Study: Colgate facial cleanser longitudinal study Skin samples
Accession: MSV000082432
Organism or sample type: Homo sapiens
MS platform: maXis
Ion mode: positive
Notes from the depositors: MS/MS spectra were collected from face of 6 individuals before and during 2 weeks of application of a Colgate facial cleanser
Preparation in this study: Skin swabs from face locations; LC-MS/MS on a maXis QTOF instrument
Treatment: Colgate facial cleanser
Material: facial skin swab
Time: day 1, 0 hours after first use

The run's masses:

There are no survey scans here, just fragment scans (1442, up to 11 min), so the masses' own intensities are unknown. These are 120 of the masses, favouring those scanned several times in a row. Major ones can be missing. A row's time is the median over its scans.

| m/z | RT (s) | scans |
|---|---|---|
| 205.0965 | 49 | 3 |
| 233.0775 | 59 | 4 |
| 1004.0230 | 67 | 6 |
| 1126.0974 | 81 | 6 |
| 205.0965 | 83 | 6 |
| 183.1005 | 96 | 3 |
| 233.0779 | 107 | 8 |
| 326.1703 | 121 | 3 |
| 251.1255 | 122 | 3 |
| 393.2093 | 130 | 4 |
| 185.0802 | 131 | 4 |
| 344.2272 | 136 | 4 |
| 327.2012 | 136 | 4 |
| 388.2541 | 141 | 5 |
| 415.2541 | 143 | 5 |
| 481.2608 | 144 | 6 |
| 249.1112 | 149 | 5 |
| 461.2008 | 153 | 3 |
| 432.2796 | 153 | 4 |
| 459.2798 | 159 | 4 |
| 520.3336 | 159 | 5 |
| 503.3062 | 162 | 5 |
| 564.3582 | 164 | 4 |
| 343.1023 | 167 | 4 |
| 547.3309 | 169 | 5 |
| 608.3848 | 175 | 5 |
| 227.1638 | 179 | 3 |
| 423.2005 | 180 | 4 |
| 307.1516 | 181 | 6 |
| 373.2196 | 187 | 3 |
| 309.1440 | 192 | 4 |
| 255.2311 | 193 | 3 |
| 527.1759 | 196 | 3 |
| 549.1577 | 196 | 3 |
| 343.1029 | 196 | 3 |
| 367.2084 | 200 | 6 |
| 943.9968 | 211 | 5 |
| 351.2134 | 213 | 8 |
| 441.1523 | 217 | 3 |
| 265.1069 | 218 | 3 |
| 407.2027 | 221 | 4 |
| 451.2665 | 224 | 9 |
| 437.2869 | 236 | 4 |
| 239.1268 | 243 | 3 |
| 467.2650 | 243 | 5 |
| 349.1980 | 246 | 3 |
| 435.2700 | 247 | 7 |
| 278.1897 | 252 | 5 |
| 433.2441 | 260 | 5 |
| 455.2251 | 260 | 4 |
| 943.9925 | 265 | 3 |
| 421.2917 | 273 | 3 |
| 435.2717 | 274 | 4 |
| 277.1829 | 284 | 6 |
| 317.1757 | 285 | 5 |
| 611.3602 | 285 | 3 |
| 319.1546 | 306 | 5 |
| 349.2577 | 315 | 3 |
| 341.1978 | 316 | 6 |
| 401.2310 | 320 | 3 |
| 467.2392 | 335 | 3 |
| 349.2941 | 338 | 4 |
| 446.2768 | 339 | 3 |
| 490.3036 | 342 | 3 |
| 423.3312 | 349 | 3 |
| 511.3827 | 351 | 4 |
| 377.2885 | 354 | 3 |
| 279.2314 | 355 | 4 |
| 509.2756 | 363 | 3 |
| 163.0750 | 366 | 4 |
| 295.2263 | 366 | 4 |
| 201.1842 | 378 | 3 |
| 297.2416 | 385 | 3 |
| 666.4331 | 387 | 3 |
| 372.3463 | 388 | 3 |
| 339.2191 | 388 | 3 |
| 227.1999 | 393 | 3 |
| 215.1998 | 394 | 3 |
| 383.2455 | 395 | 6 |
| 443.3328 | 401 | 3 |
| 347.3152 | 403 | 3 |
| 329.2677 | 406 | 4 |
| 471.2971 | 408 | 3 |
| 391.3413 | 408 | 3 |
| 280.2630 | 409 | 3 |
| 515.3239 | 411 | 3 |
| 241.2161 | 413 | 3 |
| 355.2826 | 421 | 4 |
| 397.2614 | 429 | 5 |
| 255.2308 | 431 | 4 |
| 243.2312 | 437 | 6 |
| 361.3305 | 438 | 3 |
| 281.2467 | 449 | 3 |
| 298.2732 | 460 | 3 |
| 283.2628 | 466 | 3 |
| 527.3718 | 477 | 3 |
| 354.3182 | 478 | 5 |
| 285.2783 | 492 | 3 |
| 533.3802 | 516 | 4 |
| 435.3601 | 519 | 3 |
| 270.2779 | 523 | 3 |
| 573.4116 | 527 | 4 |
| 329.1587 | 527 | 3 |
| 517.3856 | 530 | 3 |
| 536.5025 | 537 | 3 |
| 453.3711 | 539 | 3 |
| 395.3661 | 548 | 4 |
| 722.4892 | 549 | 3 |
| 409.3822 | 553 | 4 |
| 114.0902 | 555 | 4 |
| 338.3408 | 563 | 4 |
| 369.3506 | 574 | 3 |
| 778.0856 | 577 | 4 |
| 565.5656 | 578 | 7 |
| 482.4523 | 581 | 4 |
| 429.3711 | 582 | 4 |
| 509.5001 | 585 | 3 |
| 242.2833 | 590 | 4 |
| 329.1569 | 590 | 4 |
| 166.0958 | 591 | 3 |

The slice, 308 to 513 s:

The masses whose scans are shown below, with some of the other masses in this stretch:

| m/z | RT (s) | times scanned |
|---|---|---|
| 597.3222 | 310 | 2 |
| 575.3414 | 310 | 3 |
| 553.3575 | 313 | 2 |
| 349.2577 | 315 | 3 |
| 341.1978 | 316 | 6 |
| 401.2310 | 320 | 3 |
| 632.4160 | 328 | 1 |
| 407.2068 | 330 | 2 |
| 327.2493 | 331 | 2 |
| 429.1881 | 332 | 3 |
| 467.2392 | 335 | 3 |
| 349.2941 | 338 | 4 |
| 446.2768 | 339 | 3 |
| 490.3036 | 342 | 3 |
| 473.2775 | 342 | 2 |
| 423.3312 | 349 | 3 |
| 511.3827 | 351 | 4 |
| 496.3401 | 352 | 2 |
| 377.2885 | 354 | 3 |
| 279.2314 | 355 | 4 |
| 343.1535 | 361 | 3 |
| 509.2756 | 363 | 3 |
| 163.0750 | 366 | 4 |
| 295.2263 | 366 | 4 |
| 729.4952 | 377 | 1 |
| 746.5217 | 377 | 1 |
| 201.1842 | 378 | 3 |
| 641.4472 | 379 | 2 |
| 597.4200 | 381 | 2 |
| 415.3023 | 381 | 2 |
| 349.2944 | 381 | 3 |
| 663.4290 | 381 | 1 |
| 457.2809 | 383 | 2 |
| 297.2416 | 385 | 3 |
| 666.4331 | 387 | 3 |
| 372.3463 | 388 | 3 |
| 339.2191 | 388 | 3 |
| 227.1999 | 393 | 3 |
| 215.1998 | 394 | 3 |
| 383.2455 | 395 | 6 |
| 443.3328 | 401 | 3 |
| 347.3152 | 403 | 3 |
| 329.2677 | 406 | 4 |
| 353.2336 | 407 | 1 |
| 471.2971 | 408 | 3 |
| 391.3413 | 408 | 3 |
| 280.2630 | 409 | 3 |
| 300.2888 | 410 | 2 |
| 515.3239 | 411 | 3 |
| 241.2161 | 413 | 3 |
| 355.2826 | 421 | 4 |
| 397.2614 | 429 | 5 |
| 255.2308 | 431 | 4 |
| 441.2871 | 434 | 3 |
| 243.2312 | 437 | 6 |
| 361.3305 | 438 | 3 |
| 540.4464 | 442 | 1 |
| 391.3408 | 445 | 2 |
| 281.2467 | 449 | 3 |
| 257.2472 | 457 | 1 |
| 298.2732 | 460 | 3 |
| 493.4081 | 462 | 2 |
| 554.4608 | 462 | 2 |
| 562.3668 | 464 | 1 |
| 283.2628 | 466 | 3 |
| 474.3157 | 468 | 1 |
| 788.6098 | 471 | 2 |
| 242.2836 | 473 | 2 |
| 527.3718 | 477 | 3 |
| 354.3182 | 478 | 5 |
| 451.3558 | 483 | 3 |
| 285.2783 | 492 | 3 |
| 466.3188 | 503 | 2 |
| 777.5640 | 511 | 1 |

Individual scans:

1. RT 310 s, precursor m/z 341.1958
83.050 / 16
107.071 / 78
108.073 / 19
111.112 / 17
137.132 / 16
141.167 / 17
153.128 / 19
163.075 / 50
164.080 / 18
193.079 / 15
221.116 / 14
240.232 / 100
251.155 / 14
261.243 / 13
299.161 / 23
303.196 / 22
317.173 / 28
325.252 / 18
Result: Best ion formula, uncertain: C15H33O6S+. This scan alone may not settle the call. Much of the strong signal is not assigned to this ion.

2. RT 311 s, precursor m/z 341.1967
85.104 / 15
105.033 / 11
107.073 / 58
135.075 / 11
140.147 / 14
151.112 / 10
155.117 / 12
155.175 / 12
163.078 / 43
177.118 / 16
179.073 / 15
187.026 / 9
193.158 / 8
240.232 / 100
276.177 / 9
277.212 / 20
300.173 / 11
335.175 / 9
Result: The ion is C15H33O6S+. This scan alone may not settle the call. Much of the strong signal is not assigned to this ion.

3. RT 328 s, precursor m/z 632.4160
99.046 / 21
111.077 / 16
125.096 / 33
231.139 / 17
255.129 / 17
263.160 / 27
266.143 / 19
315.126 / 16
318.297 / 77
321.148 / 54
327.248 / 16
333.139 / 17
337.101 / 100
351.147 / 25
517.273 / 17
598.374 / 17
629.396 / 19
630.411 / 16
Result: Best ion formula, uncertain: C36H58NO8+.

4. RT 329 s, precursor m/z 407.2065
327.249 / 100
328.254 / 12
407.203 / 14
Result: Ion C17H36NaO7S+, likely [M+Na]+ of C17H36O7S; structure open. (p = 0.99).
Peak assignments:
- 327.249 C17H36NaO4+
- 407.203 C17H36NaO7S+ (precursor)
Candidates for C17H36O7S [M+Na]+, with the chance of each:
- 2-[2-(2-undecoxyethoxy)ethoxy]ethyl hydrogen sulfate, CCCCCCCCCCCOCCOCCOCCOS(=O)(=O)O, p=45%
- CCCCCCC(C)OCC(C)OCC(C)OCC(C)OS(=O)(=O)O, p=3%
- not listed, p=52%

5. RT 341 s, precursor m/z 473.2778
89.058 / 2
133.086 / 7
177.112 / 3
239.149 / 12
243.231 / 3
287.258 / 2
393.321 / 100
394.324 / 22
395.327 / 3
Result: Ion C21H45O9S+, likely [M+H]+ of C21H44O9S; structure open. (p = 0.91).
Peak assignments:
- 133.086 C6H13O3+
- 239.149 C10H23O6+
- 393.321 C21H45O6+
Candidates for C21H44O9S [M+H]+, with the chance of each:
- CCCCCCCCCCCOCCOCCOCCOCCOCCOS(=O)(=O)O (in silico), p=20%
- not listed, p=80%

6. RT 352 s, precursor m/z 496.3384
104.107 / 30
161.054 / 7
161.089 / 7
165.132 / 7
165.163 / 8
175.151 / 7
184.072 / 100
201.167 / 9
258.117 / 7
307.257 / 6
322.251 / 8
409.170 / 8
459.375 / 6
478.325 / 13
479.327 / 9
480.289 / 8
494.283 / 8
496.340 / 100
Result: lysophosphatidylcholine; LPC 16:0; C24H50NO7P; [M+H]+. Branching and the place of the chain on the backbone are not determined.
Peak assignments:
- 104.107 C5H14NO+
- 165.163 C12H21+
- 184.072 C5H15NO4P+
- 322.251 C16H37NO3P+
- 478.325 C24H49NO6P+
- 496.340 C24H51NO7P+ (precursor)

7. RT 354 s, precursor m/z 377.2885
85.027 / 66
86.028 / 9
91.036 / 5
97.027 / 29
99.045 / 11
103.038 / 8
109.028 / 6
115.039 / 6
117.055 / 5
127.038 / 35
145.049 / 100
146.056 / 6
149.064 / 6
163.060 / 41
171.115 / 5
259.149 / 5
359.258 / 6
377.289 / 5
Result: Ion C20H41O6+, likely [M+H]+ of C20H40O6; structure open. (p = 0.95). Likely class: Fatty Acyls.
Peak assignments:
- 85.027 C4H5O2+
- 97.027 C5H5O2+
- 99.045 C5H7O2+
- 103.038 C4H7O3+
- 109.028 C6H5O2+
- 115.039 C5H7O3+
- 117.055 C5H9O3+
- 127.038 C6H7O3+
- 145.049 C6H9O4+
- 163.060 C6H11O5+
- 171.115 C13H15+
- 377.289 C20H41O6+ (precursor)
Candidates for C20H40O6 [M+H]+, with the chance of each:
- 2-(hydroxymethyl)-6-tetradecoxyoxane-3,4,5-triol, CCCCCCCCCCCCCCOC1OC(CO)C(O)C(O)C1O, p=50%
- 2-[(1R)-1,2-dihydroxyethyl]-5-tetradecoxyoxolane-3,4-diol, CCCCCCCCCCCCCCOC1OC(C(O)CO)C(O)C1O, p=4%
- not listed, p=46%

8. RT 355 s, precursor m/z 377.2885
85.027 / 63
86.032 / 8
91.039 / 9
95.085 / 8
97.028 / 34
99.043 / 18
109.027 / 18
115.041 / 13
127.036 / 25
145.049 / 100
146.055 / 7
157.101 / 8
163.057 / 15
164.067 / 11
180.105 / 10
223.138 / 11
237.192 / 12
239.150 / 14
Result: Ion C20H41O6+, likely [M+H]+ of C20H40O6; structure open. (p = 0.94).
Peak assignments:
- 85.027 C4H5O2+
- 91.039 C3H7O3+
- 95.085 C7H11+
- 97.028 C5H5O2+
- 99.043 C5H7O2+
- 109.027 C6H5O2+
- 145.049 C6H9O4+
- 157.101 C12H13+
- 239.150 C10H23O6+
Candidates for C20H40O6 [M+H]+, with the chance of each:
- 2-(hydroxymethyl)-6-tetradecoxyoxane-3,4,5-triol, CCCCCCCCCCCCCCOC1OC(CO)C(O)C(O)C1O, p=50%
- 2-[(1R)-1,2-dihydroxyethyl]-5-tetradecoxyoxolane-3,4-diol, CCCCCCCCCCCCCCOC1OC(C(O)CO)C(O)C1O, p=4%
- not listed, p=46%

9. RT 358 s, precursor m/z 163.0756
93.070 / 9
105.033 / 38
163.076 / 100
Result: Ion C10H11O2+, likely [M+H]+ of C10H10O2; structure open. (p = 0.94).
Peak assignments:
- 93.070 C7H9+
- 105.033 C7H5O+
- 163.076 C10H11O2+ (precursor)
Candidates for C10H10O2 [M+H]+, with the chance of each:
- Benzoylacetone, CC(=O)CC(=O)c1ccccc1, p=25%
- Allyl benzoate, C=CCOC(=O)c1ccccc1, p=19%
- 2-methyl-4a,8a-dihydrochromen-4-one, CC1=CC(=O)C2C=CC=CC2O1, p=4%
- not listed, p=52%

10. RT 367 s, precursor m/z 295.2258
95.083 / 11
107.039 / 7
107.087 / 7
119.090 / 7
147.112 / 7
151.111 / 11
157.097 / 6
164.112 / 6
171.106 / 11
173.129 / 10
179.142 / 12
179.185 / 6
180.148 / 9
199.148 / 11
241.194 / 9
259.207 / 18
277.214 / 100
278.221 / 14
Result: The ion is C18H31O3+. (p = 1.00).
Peak assignments:
- 107.087 C8H11+
- 151.111 C10H15O+
- 179.142 C12H19O+
- 199.148 C15H19+
- 241.194 C18H25+
- 259.207 C18H27O+
- 277.214 C18H29O2+

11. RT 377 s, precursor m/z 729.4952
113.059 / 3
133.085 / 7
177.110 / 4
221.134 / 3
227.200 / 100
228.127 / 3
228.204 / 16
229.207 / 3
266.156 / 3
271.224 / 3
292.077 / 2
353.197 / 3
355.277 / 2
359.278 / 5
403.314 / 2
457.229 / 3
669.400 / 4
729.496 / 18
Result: [M+H]+ of C36H72O14; a weak lead is CCCCCCCCCCCC(=O)OCCOCCOCCOCCOCCOCCOCCOCCOCCOCCOCCOCCO or something close to it. (p = 0.69).
Peak assignments:
- 133.085 C6H13O3+
- 227.200 C14H27O2+
- 359.278 C20H39O5+
- 729.496 C36H73O14+ (precursor)

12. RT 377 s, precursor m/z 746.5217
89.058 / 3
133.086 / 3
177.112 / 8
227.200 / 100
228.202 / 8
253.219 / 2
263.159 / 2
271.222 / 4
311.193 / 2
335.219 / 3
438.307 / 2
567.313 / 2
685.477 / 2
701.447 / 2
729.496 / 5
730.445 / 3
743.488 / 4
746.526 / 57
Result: Appears at about the same time as scan 11, and the two masses fit one molecule, C36H72O14, as [M+H]+ there and [M+NH4]+ here. [M+NH4]+ of C36H72O14; a weak lead is CCCCCCCCCCCC(=O)OCCOCCOCCOCCOCCOCCOCCOCCOCCOCCOCCOCCO or something close to it. (p = 0.68).
Peak assignments:
- 177.112 C8H17O4+
- 227.200 C14H27O2+
- 729.496 C36H73O14+
- 746.526 C36H76NO14+ (precursor)

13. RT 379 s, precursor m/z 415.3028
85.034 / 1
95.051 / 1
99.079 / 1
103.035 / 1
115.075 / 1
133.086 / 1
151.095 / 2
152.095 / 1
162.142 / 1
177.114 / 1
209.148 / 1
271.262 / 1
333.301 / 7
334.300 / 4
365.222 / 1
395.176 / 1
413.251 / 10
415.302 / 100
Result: The ion is C21H44NaO6+. Another ion of the same compound would help confirm this.

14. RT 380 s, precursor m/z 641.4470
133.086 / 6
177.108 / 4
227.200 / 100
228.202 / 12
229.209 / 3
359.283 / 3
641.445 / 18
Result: [M+H]+ of C32H64O12; probably CCCCCCCCCCCC(=O)OCCOCCOCCOCCOCCOCCOCCOCCOCCOCCO or a near isomer. (p = 0.78).
Peak assignments:
- 133.086 C6H13O3+
- 227.200 C14H27O2+
- 641.445 C32H65O12+ (precursor)

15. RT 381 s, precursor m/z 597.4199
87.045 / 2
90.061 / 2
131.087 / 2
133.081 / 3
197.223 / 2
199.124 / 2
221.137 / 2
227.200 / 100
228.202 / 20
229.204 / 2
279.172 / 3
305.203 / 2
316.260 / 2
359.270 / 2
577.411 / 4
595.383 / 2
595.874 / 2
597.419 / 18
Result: Ion C30H61O11+, likely [M+H]+ of C30H60O11; structure open. (p = 0.93).
Peak assignments:
- 227.200 C14H27O2+
- 597.419 C30H61O11+ (precursor)
Candidates for C30H60O11 [M+H]+, with the chance of each:
- CCCCCCCCCCCC(=O)OCCOCCOCCOCCOCCOCCOCCOCCOCCO, p=49%
- not listed, p=51%

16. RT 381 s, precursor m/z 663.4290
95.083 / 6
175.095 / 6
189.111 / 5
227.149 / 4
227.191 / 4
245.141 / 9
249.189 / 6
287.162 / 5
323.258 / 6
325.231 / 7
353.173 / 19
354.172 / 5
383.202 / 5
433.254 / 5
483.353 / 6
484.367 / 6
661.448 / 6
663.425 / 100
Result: Appears at about the same time as scan 14, and the two masses fit one molecule, C32H64O12, as [M+H]+ there and [M+Na]+ here. The ion is then C32H64NaO12+.

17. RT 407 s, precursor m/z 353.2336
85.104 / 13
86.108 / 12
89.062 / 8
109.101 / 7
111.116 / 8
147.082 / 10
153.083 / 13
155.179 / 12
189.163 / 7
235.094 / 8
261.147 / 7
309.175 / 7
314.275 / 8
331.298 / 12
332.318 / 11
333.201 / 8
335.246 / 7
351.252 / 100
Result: Fragments with one fitting formula: 155.179 C11H23+, 111.116 C8H15+, 109.101 C8H13+.

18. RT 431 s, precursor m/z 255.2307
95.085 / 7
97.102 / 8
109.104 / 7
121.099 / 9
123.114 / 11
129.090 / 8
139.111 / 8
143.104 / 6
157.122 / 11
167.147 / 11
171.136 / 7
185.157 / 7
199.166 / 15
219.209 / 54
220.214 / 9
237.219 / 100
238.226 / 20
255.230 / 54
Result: The ion is C16H31O2+. (p = 1.00). Likely class: Lactones.
Peak assignments:
- 95.085 C7H11+
- 97.102 C7H13+
- 129.090 C7H13O2+
- 139.111 C9H15O+
- 157.122 C9H17O2+
- 171.136 C10H19O2+
- 219.209 C16H27+
- 237.219 C16H29O+
- 255.230 C16H31O2+ (precursor)
Candidates for C16H30O2 [M+H]+, with the chance of each:
- 5-hexadecanolide, CCCCCCCCCCCC1CCCC(=O)O1, p=9%
- 5-Dodecyldihydro-2(3H)-furanone, CCCCCCCCCCCCC1CCC(=O)O1, p=4%
- not listed, p=87%

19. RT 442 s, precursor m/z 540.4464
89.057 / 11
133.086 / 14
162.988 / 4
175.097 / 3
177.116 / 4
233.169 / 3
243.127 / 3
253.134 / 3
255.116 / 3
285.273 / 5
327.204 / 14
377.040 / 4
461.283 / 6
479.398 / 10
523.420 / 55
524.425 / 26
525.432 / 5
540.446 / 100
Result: The ion is C28H62NO8+. Another ion of the same compound would help confirm this. (p = 0.91).
Peak assignments:
- 175.097 C8H15O4+
- 523.420 C28H59O8+
- 540.446 C28H62NO8+ (precursor)

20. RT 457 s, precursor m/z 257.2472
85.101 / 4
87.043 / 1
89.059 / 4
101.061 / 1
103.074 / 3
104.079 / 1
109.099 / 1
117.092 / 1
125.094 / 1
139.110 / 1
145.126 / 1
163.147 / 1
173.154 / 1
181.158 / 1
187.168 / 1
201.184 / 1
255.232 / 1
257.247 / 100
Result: The ion is C16H33O2+. (p = 1.00). Likely class: Fatty Acyls.
Peak assignments:
- 85.101 C6H13+
- 87.043 C4H7O2+
- 101.061 C5H9O2+
- 103.074 C5H11O2+
- 139.110 C9H15O+
- 173.154 C10H21O2+
- 187.168 C11H23O2+
- 201.184 C12H25O2+
- 257.247 C16H33O2+ (precursor)

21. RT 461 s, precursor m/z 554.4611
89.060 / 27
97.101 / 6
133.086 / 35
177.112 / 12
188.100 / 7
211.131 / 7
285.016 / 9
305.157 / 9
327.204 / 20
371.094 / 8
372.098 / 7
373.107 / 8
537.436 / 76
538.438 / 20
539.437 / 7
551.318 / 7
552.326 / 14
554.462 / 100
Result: The ion is C29H64NO8+. Another ion of the same compound would help confirm this. (p = 0.94).
Peak assignments:
- 97.101 C7H13+
- 537.436 C29H61O8+
- 554.462 C29H64NO8+ (precursor)

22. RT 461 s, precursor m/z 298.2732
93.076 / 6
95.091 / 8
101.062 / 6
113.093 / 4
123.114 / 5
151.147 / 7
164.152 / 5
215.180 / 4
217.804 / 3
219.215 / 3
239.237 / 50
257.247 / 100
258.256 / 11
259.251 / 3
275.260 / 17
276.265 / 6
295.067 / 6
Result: The ion is C18H36NO2+. (p = 0.95).
Peak assignments:
- 151.147 C11H19+
- 239.237 C16H31O+
- 257.247 C16H33O2+

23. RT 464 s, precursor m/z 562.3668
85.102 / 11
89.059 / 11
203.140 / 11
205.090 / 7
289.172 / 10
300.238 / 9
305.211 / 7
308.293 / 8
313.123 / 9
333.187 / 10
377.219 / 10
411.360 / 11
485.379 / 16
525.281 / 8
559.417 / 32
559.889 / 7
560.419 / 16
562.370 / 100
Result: Fragments with one fitting formula: 89.059 C4H9O2+, 85.102 C6H13+.

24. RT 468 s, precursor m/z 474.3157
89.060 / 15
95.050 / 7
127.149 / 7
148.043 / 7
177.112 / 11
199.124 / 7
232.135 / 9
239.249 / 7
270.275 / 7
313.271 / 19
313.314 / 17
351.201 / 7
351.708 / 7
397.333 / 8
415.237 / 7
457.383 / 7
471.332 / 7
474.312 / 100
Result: Fragments with one fitting formula: 127.149 C9H19+, 89.060 C4H9O2+.

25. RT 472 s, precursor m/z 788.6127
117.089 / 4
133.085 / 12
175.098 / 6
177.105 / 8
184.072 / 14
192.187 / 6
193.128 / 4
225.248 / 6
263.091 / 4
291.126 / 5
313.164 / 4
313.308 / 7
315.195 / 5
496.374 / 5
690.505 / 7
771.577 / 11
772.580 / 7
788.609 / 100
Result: [M+H]+ of PC 36:1, C44H86NO8P (rule-based lipid annotation).
Peak assignments:
- 117.089 C6H13O2+
- 175.098 C8H15O4+
- 184.072 C5H15NO4P+
- 263.091 C14H15O5+
- 313.308 C20H41O2+
- 496.374 C25H55NO6P+
- 690.505 C37H73NO8P+
- 772.580 C43H83NO8P+
- 788.609 C44H87NO8P+ (precursor)

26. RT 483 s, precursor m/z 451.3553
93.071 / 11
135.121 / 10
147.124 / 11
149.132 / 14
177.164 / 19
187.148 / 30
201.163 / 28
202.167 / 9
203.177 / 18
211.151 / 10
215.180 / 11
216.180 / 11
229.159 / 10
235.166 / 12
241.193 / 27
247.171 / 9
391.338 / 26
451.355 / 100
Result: The ion is C31H47O2+. (p = 0.91).
Peak assignments:
- 149.132 C11H17+
- 177.164 C13H21+
- 187.148 C14H19+
- 201.163 C15H21+
- 215.180 C16H23+
- 229.159 C16H21O+
- 241.193 C18H25+
- 247.171 C16H23O2+
- 391.338 C29H43+
- 451.355 C31H47O2+ (precursor)

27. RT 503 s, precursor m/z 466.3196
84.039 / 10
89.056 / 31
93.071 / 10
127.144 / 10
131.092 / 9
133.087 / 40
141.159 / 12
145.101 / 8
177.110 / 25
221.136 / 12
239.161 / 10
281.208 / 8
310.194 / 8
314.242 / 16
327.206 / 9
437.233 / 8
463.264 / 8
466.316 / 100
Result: Best ion formula, uncertain: C26H44NO6+. This spectrum alone may not be enough to confirm it.

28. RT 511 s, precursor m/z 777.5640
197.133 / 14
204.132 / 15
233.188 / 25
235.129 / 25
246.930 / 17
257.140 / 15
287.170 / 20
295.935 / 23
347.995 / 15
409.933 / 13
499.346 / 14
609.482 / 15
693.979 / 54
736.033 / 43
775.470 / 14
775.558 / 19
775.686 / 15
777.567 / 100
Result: Best ion formula, uncertain: C40H82NaO12+. Another ion of the same compound would help confirm this.

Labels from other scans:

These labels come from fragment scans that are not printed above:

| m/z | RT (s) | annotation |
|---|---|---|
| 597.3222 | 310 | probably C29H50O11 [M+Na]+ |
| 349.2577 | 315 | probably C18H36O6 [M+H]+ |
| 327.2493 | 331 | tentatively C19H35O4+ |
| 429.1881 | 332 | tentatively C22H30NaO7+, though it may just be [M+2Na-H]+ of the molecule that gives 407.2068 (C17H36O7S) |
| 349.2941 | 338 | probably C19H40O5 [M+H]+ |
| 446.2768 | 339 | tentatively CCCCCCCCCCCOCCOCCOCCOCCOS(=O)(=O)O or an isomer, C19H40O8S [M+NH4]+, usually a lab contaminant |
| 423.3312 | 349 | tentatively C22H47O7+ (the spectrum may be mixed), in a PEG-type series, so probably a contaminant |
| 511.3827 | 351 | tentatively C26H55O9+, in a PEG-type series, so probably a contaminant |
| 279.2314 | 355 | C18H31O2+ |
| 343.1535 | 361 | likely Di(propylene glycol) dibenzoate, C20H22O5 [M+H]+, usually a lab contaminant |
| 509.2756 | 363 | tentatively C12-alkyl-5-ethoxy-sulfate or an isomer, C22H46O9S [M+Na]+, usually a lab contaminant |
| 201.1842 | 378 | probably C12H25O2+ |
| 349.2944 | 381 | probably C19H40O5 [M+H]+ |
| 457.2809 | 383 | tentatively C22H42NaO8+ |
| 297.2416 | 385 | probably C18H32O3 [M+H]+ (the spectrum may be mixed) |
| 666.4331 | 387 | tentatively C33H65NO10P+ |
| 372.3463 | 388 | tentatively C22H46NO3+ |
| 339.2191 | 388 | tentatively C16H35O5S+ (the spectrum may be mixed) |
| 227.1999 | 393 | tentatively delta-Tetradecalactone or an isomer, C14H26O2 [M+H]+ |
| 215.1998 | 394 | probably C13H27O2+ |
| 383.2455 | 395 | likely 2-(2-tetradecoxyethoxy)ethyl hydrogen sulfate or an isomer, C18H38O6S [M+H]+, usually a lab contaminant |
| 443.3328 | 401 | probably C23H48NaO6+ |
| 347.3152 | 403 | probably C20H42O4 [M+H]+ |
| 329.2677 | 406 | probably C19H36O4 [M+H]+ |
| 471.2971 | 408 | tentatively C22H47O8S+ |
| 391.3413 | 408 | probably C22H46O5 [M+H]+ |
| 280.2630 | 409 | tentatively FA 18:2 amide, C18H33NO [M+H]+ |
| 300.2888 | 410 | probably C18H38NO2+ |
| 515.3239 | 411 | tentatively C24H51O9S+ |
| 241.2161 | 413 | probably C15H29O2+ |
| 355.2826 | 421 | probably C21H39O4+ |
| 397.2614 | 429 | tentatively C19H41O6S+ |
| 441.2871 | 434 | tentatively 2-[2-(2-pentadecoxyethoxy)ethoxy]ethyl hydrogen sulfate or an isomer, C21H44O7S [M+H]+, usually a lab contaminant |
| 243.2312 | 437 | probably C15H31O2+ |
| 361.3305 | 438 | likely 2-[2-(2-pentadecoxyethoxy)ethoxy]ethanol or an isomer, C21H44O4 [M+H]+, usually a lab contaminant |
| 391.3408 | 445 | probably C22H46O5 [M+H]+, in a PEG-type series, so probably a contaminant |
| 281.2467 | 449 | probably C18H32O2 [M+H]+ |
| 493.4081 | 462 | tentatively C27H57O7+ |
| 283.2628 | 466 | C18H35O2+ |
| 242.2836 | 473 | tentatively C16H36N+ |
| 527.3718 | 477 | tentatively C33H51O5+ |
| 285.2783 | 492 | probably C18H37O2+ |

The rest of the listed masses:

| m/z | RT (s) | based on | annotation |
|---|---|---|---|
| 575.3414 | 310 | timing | probably [M+H]+ of the molecule that gives 597.3222 (C29H50O11) |
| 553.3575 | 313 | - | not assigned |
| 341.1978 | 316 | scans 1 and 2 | tentatively C15H33O6S+ (the spectrum may be mixed), in a PEG-type series, so probably a contaminant |
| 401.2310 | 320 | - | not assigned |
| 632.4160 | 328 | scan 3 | tentatively C36H58NO8+ |
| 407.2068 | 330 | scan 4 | probably C17H36O7S [M+Na]+ |
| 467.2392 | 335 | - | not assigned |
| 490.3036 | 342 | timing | probably [M+NH4]+ of the molecule that gives 473.2775 (C21H44O9S), in a PEG-type series, so probably a contaminant |
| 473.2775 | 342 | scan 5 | probably C21H44O9S [M+H]+, in a PEG-type series, so probably a contaminant |
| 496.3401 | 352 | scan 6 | LPC 16:0, C24H50NO7P [M+H]+ |
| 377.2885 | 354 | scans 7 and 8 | probably C20H40O6 [M+H]+ |
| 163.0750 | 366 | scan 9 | probably C10H10O2 [M+H]+ |
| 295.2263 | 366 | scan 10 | C18H31O3+ |
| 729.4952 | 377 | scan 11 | tentatively CCCCCCCCCCCC(=O)OCCOCCOCCOCCOCCOCCOCCOCCOCCOCCOCCOCCO or an isomer, C36H72O14 [M+H]+, usually a lab contaminant |
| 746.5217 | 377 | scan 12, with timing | probably [M+NH4]+ of the molecule that gives 729.4952 (C36H72O14), usually a lab contaminant |
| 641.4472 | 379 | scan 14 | likely CCCCCCCCCCCC(=O)OCCOCCOCCOCCOCCOCCOCCOCCOCCOCCO or an isomer, C32H64O12 [M+H]+, usually a lab contaminant |
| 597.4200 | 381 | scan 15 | probably C30H60O11 [M+H]+ |
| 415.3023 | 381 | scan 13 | probably C21H44NaO6+ |
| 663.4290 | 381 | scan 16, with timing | probably [M+Na]+ of the molecule that gives 641.4472 (C32H64O12), usually a lab contaminant |
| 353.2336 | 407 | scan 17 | not assigned |
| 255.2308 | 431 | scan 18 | C16H31O2+ |
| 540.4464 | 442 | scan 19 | probably C28H62NO8+ |
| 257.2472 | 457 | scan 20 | C16H33O2+ |
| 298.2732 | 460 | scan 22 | C18H36NO2+ |
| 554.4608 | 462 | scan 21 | probably C29H64NO8+ |
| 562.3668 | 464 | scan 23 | not assigned |
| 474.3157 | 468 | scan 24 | not assigned |
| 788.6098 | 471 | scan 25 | PC 36:1, C44H86NO8P [M+H]+ |
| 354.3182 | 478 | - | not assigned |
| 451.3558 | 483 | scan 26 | C31H47O2+ |
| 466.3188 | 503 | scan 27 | tentatively C26H44NO6+ |
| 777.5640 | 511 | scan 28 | tentatively C40H82NaO12+ |

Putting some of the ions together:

- At 310 s, 2 masses probably come from one molecule, C29H50O11: 597.3222 [M+Na]+ and 575.3414 [M+H]+.
- At 342 s, 2 masses probably come from one molecule, C21H44O9S, in a PEG-type series, so probably a contaminant: 473.2775 [M+H]+ and 490.3036 [M+NH4]+.
- At 377 s, 2 masses probably come from one molecule, tentatively CCCCCCCCCCCC(=O)OCCOCCOCCOCCOCCOCCOCCOCCOCCOCCOCCOCCO or an isomer (C36H72O14), usually a lab contaminant: 729.4952 [M+H]+ and 746.5217 [M+NH4]+.
- At 379 s, 2 masses probably come from one molecule, likely CCCCCCCCCCCC(=O)OCCOCCOCCOCCOCCOCCOCCOCCOCCOCCO or an isomer (C32H64O12), usually a lab contaminant: 641.4472 [M+H]+ and 663.4290 [M+Na]+.